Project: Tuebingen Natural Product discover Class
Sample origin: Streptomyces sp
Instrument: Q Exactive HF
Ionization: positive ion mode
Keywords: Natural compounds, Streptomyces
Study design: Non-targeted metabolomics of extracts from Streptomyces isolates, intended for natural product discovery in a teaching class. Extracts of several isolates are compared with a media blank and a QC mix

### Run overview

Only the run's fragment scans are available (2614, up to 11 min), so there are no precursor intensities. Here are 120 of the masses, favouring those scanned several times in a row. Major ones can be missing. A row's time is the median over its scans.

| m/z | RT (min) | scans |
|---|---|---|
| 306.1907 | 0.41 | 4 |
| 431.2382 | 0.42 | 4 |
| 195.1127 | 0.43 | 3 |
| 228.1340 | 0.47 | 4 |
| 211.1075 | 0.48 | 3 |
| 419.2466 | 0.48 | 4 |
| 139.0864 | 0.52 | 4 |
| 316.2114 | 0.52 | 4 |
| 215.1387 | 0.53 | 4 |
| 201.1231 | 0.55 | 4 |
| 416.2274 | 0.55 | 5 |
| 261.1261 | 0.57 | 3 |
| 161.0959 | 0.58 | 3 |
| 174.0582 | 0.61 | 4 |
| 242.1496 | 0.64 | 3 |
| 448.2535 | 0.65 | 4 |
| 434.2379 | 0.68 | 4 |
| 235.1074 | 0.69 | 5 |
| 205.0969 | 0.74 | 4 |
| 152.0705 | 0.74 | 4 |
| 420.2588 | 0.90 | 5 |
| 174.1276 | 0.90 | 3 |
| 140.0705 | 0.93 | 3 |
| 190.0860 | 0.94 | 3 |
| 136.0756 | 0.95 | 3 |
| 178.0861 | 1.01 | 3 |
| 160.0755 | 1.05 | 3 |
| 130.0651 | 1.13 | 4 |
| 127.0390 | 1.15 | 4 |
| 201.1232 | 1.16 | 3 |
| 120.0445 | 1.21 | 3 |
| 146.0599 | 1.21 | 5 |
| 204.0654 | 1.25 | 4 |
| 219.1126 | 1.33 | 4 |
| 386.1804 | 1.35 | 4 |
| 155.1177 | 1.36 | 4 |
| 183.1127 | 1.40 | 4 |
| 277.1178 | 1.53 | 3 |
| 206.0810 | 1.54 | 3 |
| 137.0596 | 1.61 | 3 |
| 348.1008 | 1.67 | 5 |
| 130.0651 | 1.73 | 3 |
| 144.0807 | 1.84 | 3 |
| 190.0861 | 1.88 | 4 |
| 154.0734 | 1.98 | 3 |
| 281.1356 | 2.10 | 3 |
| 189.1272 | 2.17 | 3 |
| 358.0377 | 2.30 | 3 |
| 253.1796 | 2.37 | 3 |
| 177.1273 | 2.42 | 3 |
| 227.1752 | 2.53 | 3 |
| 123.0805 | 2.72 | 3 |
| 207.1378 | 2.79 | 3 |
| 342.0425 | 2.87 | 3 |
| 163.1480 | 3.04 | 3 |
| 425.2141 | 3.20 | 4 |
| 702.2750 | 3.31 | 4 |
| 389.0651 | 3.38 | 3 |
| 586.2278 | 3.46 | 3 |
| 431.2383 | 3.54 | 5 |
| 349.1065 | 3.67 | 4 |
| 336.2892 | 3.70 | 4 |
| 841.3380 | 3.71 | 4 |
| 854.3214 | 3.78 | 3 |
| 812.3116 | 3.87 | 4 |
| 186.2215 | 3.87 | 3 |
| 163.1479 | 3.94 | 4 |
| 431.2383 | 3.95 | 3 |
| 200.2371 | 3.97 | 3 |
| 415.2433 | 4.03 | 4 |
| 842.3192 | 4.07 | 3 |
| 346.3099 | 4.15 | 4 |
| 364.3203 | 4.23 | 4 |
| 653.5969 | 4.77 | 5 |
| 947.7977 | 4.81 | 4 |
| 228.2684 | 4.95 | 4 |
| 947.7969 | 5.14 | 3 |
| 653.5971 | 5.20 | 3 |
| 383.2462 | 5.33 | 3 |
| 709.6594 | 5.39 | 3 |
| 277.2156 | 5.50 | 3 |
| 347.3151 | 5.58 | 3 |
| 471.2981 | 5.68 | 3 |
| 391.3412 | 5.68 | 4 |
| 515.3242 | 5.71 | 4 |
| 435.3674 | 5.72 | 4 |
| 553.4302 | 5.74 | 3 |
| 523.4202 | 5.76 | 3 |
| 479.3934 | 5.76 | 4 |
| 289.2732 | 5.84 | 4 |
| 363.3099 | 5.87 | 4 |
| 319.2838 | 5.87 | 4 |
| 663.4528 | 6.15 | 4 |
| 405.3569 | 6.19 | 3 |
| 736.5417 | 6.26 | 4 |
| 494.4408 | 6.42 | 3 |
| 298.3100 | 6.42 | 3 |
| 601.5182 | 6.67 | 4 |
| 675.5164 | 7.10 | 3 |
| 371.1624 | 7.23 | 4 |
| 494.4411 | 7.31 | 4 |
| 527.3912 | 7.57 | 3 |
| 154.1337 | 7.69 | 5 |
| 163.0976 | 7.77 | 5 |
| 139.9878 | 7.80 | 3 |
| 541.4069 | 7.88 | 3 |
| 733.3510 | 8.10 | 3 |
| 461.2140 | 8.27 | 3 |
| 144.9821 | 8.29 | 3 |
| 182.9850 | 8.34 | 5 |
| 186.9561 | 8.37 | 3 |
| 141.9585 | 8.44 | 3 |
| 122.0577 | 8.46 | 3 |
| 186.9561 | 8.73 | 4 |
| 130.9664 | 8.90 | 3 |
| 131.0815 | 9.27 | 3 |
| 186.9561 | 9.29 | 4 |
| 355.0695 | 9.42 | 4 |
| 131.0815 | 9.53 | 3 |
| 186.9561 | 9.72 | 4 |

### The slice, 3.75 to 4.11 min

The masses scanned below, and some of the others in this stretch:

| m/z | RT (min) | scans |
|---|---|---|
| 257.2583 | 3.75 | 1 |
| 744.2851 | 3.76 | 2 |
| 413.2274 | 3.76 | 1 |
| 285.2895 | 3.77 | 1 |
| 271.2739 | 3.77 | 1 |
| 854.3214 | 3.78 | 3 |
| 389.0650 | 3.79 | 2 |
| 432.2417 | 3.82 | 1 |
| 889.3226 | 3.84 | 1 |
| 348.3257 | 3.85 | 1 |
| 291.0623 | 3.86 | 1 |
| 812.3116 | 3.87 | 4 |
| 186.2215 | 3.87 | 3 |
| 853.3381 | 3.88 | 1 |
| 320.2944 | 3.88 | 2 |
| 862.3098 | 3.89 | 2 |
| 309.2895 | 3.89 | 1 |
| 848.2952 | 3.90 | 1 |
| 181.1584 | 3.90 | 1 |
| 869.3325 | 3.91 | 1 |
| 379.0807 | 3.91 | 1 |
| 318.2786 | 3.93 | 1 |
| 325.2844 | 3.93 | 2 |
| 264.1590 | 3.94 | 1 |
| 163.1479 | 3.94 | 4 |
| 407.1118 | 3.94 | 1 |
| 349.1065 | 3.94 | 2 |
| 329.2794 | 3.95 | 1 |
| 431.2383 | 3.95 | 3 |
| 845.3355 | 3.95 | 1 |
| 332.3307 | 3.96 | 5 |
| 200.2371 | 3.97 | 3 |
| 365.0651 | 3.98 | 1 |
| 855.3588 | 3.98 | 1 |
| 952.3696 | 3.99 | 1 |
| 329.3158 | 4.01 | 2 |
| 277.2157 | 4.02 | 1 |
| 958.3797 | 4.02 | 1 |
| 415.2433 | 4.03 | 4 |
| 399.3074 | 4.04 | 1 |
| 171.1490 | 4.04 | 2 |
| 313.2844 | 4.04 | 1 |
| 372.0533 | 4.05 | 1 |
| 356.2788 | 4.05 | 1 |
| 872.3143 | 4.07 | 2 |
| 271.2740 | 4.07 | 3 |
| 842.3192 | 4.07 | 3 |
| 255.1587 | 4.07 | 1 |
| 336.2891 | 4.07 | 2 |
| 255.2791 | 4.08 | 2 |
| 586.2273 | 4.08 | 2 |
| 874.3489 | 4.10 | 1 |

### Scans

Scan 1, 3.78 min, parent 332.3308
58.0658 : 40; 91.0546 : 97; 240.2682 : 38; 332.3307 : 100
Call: [M]+ of C23H42N: Benzyl-dimethyl-tetradecylammonium, CCCCCCCCCCCCCC[N+](C)(C)Cc1ccccc1, or an isomer much like it. Class: Benzene and substituted derivatives.
Assigned peaks: 58.0658 C3H8N+; 91.0546 C7H7+; 240.2682 C16H34N+ (loss of C7H8); 332.3307 C23H42N+ (precursor)

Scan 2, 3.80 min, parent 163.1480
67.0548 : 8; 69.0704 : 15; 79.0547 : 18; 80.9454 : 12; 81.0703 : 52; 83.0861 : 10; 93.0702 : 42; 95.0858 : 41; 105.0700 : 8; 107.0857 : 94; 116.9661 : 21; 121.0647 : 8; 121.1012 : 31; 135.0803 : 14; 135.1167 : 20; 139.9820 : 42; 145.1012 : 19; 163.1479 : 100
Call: The ion is C12H19+.
Structure candidates for C12H18 [M+H]+, most likely first: 3,8-dimethyl-1,2,4a,5,6,8a-hexahydronaphthalene, CC1=CC2CCC=C(C)C2CC1 0.06; 1-methyl-4-(3-methylbuta-1,3-dien-2-yl)cyclohexene, C=C(C)C(=C)C1CC=C(C)CC1 0.04; other 0.90
Assigned peaks: 67.0548 C5H7+ (loss of C7H12); 69.0704 C5H9+ (loss of C7H10); 79.0547 C6H7+ (loss of C6H12); 81.0703 C6H9+ (loss of C6H10); 83.0861 C6H11+ (loss of C6H8); 93.0702 C7H9+ (loss of C5H10); 95.0858 C7H11+ (loss of C5H8); 105.0700 C8H9+ (loss of C4H10); 107.0857 C8H11+ (loss of C4H8); 121.1012 C9H13+ (loss of C3H6); 135.1167 C10H15+ (loss of C2H4); 163.1479 C12H19+ (precursor)

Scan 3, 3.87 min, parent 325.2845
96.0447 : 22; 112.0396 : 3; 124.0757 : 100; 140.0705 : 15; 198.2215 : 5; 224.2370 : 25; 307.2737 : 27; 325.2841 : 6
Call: The ion is C19H37N2O2+.
Assigned peaks: 96.0447 C5H6NO+; 124.0757 C7H10NO+; 140.0705 C7H10NO2+; 198.2215 C13H28N+; 224.2370 C15H30N+; 325.2841 C19H37N2O2+ (precursor)

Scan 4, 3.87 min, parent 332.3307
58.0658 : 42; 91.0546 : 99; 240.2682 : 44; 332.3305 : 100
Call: [M]+ of C23H42N: Benzyl-dimethyl-tetradecylammonium, CCCCCCCCCCCCCC[N+](C)(C)Cc1ccccc1, or an isomer much like it. Class: Benzene and substituted derivatives.
Assigned peaks: 58.0658 C3H8N+; 91.0546 C7H7+; 240.2682 C16H34N+ (loss of C7H8); 332.3305 C23H42N+ (precursor)

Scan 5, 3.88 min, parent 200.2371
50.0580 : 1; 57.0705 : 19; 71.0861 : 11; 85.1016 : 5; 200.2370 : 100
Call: The ion is C13H30N+. Class: Organonitrogen compounds.
Assigned peaks: 57.0705 C4H9+; 71.0861 C5H11+; 85.1016 C6H13+; 200.2370 C13H30N+ (precursor)

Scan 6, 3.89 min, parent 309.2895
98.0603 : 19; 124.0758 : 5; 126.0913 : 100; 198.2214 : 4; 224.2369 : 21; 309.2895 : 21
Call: Ion formula probably C19H37N2O+.
Assigned peaks: 98.0603 C5H8NO+; 124.0758 C7H10NO+; 126.0913 C7H12NO+; 224.2369 C15H30N+ (loss of C4H7NO); 309.2895 C19H37N2O+ (precursor)

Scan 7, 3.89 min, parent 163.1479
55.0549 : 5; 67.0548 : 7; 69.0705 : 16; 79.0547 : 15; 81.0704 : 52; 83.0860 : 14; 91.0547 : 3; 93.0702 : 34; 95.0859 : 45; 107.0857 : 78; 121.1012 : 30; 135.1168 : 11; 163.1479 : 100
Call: The ion is C12H19+.
Assigned peaks: 55.0549 C4H7+; 67.0548 C5H7+ (loss of C7H12); 69.0705 C5H9+ (loss of C7H10); 79.0547 C6H7+ (loss of C6H12); 81.0704 C6H9+ (loss of C6H10); 83.0860 C6H11+ (loss of C6H8); 93.0702 C7H9+ (loss of C5H10); 95.0859 C7H11+ (loss of C5H8); 107.0857 C8H11+ (loss of C4H8); 121.1012 C9H13+ (loss of C3H6); 135.1168 C10H15+ (loss of C2H4); 163.1479 C12H19+ (precursor)

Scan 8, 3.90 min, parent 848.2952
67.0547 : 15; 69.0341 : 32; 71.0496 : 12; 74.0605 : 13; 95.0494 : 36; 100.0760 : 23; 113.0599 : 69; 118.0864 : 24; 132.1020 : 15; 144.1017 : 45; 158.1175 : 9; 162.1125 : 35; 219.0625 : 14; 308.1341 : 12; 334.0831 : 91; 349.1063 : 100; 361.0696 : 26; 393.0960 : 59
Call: Fragments with one fitting formula: 162.1125 C7H16NO3+, 158.1175 C8H16NO2+, 144.1017 C7H14NO2+, 132.1020 C6H14NO2+, 118.0864 C5H12NO2+, 113.0599 C6H9O2+, 100.0760 C5H10NO+, 95.0494 C6H7O+, 74.0605 C3H8NO+, 71.0496 C4H7O+, 67.0547 C5H7+. No formula scored well. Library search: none.

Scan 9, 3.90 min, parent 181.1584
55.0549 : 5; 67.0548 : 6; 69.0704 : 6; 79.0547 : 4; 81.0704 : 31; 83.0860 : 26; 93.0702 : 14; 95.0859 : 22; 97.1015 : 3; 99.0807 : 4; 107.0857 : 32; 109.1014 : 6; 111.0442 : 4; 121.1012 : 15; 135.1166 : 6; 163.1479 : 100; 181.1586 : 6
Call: The ion is C12H21O+.
Assigned peaks: 55.0549 C4H7+; 67.0548 C5H7+; 69.0704 C5H9+; 79.0547 C6H7+; 81.0704 C6H9+; 83.0860 C6H11+ (loss of C6H10O); 93.0702 C7H9+ (loss of C5H12O); 95.0859 C7H11+ (loss of C5H10O); 99.0807 C6H11O+ (loss of C6H10); 107.0857 C8H11+ (loss of C4H10O); 109.1014 C8H13+ (loss of C4H8O); 121.1012 C9H13+ (loss of C3H8O); 135.1166 C10H15+ (loss of C2H6O); 163.1479 C12H19+ (loss of H2O); 181.1586 C12H21O+ (precursor)

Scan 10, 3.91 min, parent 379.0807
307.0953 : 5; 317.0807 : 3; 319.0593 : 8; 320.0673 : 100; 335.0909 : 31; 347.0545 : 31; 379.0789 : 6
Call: The ion is C21H15O7+.
Assigned peaks: 320.0673 C19H12O5+•; 335.0909 C20H15O5+ (loss of CO2); 347.0545 C20H11O6+ (loss of CH4O); 379.0789 C21H15O7+ (precursor)

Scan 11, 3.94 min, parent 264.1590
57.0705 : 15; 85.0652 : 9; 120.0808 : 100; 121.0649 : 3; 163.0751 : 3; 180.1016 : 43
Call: Ion C15H22NO3+, likely [M+H]+ of C15H21NO3; structure open. Class: Carboxylic acids and derivatives.
Assigned peaks: 57.0705 C4H9+; 85.0652 C5H9O+; 120.0808 C8H10N+; 180.1016 C10H14NO2+ (loss of C5H8O)

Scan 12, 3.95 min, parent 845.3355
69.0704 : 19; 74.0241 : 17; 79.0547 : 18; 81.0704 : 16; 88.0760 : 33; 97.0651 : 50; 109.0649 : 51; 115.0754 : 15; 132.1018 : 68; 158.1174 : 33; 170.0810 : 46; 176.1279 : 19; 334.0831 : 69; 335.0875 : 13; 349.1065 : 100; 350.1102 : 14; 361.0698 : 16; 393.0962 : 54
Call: Fragments with one fitting formula: 170.0810 C8H12NO3+, 158.1174 C8H16NO2+, 132.1018 C6H14NO2+, 115.0754 C6H11O2+, 109.0649 C7H9O+, 97.0651 C6H9O+, 88.0760 C4H10NO+, 81.0704 C6H9+, 79.0547 C6H7+, 74.0241 C2H4NO2+. No formula scored well. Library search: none.

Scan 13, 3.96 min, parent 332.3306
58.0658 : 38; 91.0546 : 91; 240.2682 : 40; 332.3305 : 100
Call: [M]+ of C23H42N: Benzyl-dimethyl-tetradecylammonium, CCCCCCCCCCCCCC[N+](C)(C)Cc1ccccc1, or an isomer much like it. Class: Benzene and substituted derivatives.
Assigned peaks: 58.0658 C3H8N+; 91.0546 C7H7+; 240.2682 C16H34N+ (loss of C7H8); 332.3305 C23H42N+ (precursor)

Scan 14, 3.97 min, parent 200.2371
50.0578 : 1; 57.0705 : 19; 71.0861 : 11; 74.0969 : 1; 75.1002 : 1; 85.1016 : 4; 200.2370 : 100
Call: The ion is C13H30N+. Class: Organonitrogen compounds.
Assigned peaks: 57.0705 C4H9+; 71.0861 C5H11+; 74.0969 C4H12N+; 85.1016 C6H13+; 200.2370 C13H30N+ (precursor)

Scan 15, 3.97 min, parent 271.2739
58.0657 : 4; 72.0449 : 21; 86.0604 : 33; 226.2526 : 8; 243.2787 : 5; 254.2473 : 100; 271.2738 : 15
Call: The ion is C16H35N2O+.
Assigned peaks: 72.0449 C3H6NO+; 86.0604 C4H8NO+; 226.2526 C15H32N+ (loss of CH3NO); 254.2473 C16H32NO+ (loss of NH3); 271.2738 C16H35N2O+ (precursor)

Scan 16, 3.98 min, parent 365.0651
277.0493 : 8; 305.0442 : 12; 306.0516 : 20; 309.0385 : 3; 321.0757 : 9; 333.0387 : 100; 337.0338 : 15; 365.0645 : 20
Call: The ion is C20H13O7+.

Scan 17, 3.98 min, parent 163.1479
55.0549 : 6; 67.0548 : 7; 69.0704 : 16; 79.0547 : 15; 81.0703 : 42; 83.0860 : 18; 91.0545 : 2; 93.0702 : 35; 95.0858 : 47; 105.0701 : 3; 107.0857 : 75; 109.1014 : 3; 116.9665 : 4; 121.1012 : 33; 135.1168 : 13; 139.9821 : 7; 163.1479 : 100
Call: The ion is C12H19+.
Assigned peaks: 55.0549 C4H7+; 67.0548 C5H7+ (loss of C7H12); 69.0704 C5H9+ (loss of C7H10); 79.0547 C6H7+ (loss of C6H12); 81.0703 C6H9+ (loss of C6H10); 83.0860 C6H11+ (loss of C6H8); 93.0702 C7H9+ (loss of C5H10); 95.0858 C7H11+ (loss of C5H8); 107.0857 C8H11+ (loss of C4H8); 109.1014 C8H13+ (loss of C4H6); 121.1012 C9H13+ (loss of C3H6); 135.1168 C10H15+ (loss of C2H4); 163.1479 C12H19+ (precursor)

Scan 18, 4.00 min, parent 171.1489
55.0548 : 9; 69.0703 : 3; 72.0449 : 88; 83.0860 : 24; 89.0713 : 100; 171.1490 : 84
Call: Ion C9H19N2O+, likely [M+H]+ of C9H18N2O; structure open.
Structure candidates for C9H18N2O [M+H]+, most likely first: 3-Cyclohexyl-1,1-dimethylurea, CN(C)C(=O)NC1CCCCC1 0.28; other 0.72
Assigned peaks: 55.0548 C4H7+; 72.0449 C3H6NO+ (loss of C6H13N); 83.0860 C6H11+ (loss of C3H8N2O); 89.0713 C3H9N2O+ (loss of C6H10); 171.1490 C9H19N2O+ (precursor)

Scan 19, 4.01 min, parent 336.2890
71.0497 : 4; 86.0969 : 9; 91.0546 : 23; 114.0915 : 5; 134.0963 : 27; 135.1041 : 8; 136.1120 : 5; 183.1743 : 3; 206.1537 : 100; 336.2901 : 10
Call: The ion is C21H38NO2+. Class: Benzene and substituted derivatives.
Assigned peaks: 71.0497 C4H7O+; 86.0969 C5H12N+; 91.0546 C7H7+; 114.0915 C6H12NO+; 134.0963 C9H12N+; 136.1120 C9H14N+; 206.1537 C13H20NO+; 336.2901 C21H38NO2+ (precursor)

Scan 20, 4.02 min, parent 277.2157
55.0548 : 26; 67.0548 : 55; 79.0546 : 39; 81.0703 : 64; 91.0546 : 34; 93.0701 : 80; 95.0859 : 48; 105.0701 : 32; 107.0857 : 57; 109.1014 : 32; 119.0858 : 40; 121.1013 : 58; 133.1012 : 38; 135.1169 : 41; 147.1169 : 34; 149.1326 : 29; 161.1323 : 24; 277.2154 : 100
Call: The ion is C18H29O2+.
Assigned peaks: 55.0548 C4H7+; 67.0548 C5H7+; 79.0546 C6H7+; 81.0703 C6H9+; 91.0546 C7H7+; 93.0701 C7H9+; 95.0859 C7H11+; 105.0701 C8H9+; 107.0857 C8H11+; 109.1014 C8H13+; 119.0858 C9H11+; 121.1013 C9H13+; 133.1012 C10H13+; 135.1169 C10H15+; 147.1169 C11H15+; 149.1326 C11H17+; 161.1323 C12H17+; 277.2154 C18H29O2+ (precursor)

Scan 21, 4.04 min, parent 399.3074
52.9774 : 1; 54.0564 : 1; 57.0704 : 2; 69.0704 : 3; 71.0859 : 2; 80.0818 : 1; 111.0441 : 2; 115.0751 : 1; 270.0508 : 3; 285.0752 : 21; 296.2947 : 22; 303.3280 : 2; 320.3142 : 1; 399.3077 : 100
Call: The ion is C21H44NaO5+. Another ion of the same compound would help confirm this.

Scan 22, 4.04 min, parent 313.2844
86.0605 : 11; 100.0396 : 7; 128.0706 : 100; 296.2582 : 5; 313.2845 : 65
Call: The ion is C18H37N2O2+.
Assigned peaks: 86.0605 C4H8NO+; 100.0396 C4H6NO2+; 128.0706 C6H10NO2+; 296.2582 C18H34NO2+ (loss of NH3); 313.2845 C18H37N2O2+ (precursor)

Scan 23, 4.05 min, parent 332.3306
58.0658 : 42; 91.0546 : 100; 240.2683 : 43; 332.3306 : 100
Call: [M]+ of C23H42N: Benzyl-dimethyl-tetradecylammonium, CCCCCCCCCCCCCC[N+](C)(C)Cc1ccccc1, or an isomer much like it. Class: Benzene and substituted derivatives.
Assigned peaks: 58.0658 C3H8N+; 91.0546 C7H7+; 240.2683 C16H34N+ (loss of C7H8); 332.3306 C23H42N+ (precursor)

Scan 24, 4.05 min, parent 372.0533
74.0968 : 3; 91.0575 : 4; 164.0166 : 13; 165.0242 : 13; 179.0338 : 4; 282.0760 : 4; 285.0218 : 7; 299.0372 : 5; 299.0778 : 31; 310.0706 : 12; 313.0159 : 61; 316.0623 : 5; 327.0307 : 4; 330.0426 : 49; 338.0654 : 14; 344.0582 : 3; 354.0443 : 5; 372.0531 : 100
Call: Ion C18H14NO6S+, likely [M+H]+ of C18H13NO6S; structure open.
Assigned peaks: 164.0166 C8H6NOS+; 165.0242 C8H7NOS+•; 179.0338 C9H7O4+; 282.0760 C16H12NO4+ (loss of C2H2O2S); 285.0218 C15H9O4S+ (loss of C3H5NO2); 299.0372 C16H11O4S+ (loss of C2H3NO2); 310.0706 C17H12NO5+ (loss of CH2OS); 313.0159 C16H9O5S+ (loss of C2H5NO); 330.0426 C16H12NO5S+ (loss of C2H2O); 338.0654 C18H12NO6+ (loss of H2S); 344.0582 C17H14NO5S+ (loss of CO); 354.0443 C18H12NO5S+ (loss of H2O); 372.0531 C18H14NO6S+ (precursor)

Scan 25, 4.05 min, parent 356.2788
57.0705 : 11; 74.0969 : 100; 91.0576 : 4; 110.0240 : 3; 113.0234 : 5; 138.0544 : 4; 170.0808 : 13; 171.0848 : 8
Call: Ion formula probably C20H38NO4+.
Assigned peaks: 57.0705 C4H9+; 74.0969 C4H12N+; 113.0234 C5H5O3+; 170.0808 C8H12NO3+

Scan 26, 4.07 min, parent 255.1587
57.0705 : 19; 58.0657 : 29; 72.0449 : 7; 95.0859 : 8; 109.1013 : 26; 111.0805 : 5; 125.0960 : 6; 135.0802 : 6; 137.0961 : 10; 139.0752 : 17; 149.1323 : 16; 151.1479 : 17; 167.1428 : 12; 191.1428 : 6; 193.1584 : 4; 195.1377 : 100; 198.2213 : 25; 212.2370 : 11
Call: Ion C14H23O4+, likely [M+H]+ of C14H22O4; structure open.
Assigned peaks: 57.0705 C4H9+; 95.0859 C7H11+; 109.1013 C8H13+; 111.0805 C7H11O+; 125.0960 C8H13O+; 135.0802 C9H11O+; 137.0961 C9H13O+; 139.0752 C8H11O2+; 149.1323 C11H17+; 151.1479 C11H19+; 167.1428 C11H19O+ (loss of C3H4O3); 191.1428 C13H19O+ (loss of CH2O2 + H2O); 193.1584 C13H21O+ (loss of CH2O3); 195.1377 C12H19O2+ (loss of C2H4O2)

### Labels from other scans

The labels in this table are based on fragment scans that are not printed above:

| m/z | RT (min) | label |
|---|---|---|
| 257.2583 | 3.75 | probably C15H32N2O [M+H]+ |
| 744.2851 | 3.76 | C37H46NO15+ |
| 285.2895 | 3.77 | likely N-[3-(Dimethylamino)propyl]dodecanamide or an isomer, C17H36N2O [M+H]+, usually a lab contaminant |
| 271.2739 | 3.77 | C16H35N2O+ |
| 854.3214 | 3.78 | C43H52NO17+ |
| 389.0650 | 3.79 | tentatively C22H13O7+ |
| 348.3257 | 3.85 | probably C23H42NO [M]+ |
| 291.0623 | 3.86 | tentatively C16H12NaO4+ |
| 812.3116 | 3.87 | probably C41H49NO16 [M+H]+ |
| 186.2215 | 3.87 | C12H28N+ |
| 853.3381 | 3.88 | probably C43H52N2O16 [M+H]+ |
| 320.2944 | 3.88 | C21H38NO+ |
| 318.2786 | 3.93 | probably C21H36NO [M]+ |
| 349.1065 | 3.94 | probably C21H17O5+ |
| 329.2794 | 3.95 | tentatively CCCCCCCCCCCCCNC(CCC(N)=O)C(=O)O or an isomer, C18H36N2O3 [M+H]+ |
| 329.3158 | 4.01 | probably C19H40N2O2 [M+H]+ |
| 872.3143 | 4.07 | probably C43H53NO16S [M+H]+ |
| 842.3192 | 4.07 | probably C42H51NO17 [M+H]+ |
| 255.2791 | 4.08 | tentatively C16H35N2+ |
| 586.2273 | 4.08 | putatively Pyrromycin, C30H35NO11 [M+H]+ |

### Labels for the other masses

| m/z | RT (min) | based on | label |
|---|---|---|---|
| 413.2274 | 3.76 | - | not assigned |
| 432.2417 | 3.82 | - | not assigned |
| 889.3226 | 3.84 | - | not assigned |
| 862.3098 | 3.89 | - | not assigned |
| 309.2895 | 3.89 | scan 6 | tentatively C19H37N2O+ |
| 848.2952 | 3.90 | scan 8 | not assigned |
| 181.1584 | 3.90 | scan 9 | C12H21O+ |
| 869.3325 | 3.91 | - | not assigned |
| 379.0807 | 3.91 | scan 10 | C21H15O7+ |
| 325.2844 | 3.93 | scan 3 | C19H37N2O2+ |
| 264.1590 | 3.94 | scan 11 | probably C15H21NO3 [M+H]+ |
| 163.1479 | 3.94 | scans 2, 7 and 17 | C12H19+ |
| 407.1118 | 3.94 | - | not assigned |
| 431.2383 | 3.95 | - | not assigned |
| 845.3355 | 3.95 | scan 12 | not assigned |
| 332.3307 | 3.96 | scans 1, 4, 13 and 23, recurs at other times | Benzyl-dimethyl-tetradecylammonium or an isomer, C23H42N [M]+, usually a lab contaminant (perhaps background, or a peak's tail) |
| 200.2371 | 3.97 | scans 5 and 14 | C13H30N+ |
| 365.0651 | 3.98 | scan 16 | probably C20H13O7+ |
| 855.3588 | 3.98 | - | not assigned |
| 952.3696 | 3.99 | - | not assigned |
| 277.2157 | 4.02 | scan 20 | C18H29O2+ |
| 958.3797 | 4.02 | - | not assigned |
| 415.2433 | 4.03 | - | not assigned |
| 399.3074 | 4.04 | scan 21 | probably C21H44NaO5+ |
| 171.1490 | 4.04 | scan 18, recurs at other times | probably C9H18N2O [M+H]+ (perhaps background, or a peak's tail) |
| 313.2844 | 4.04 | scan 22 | C18H37N2O2+ |
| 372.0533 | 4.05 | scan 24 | probably C18H13NO6S [M+H]+ |
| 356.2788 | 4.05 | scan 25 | tentatively C20H38NO4+ |
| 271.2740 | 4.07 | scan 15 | C16H35N2O+ |
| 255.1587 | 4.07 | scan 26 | probably C14H22O4 [M+H]+ |
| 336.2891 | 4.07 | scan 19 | C21H38NO2+ |
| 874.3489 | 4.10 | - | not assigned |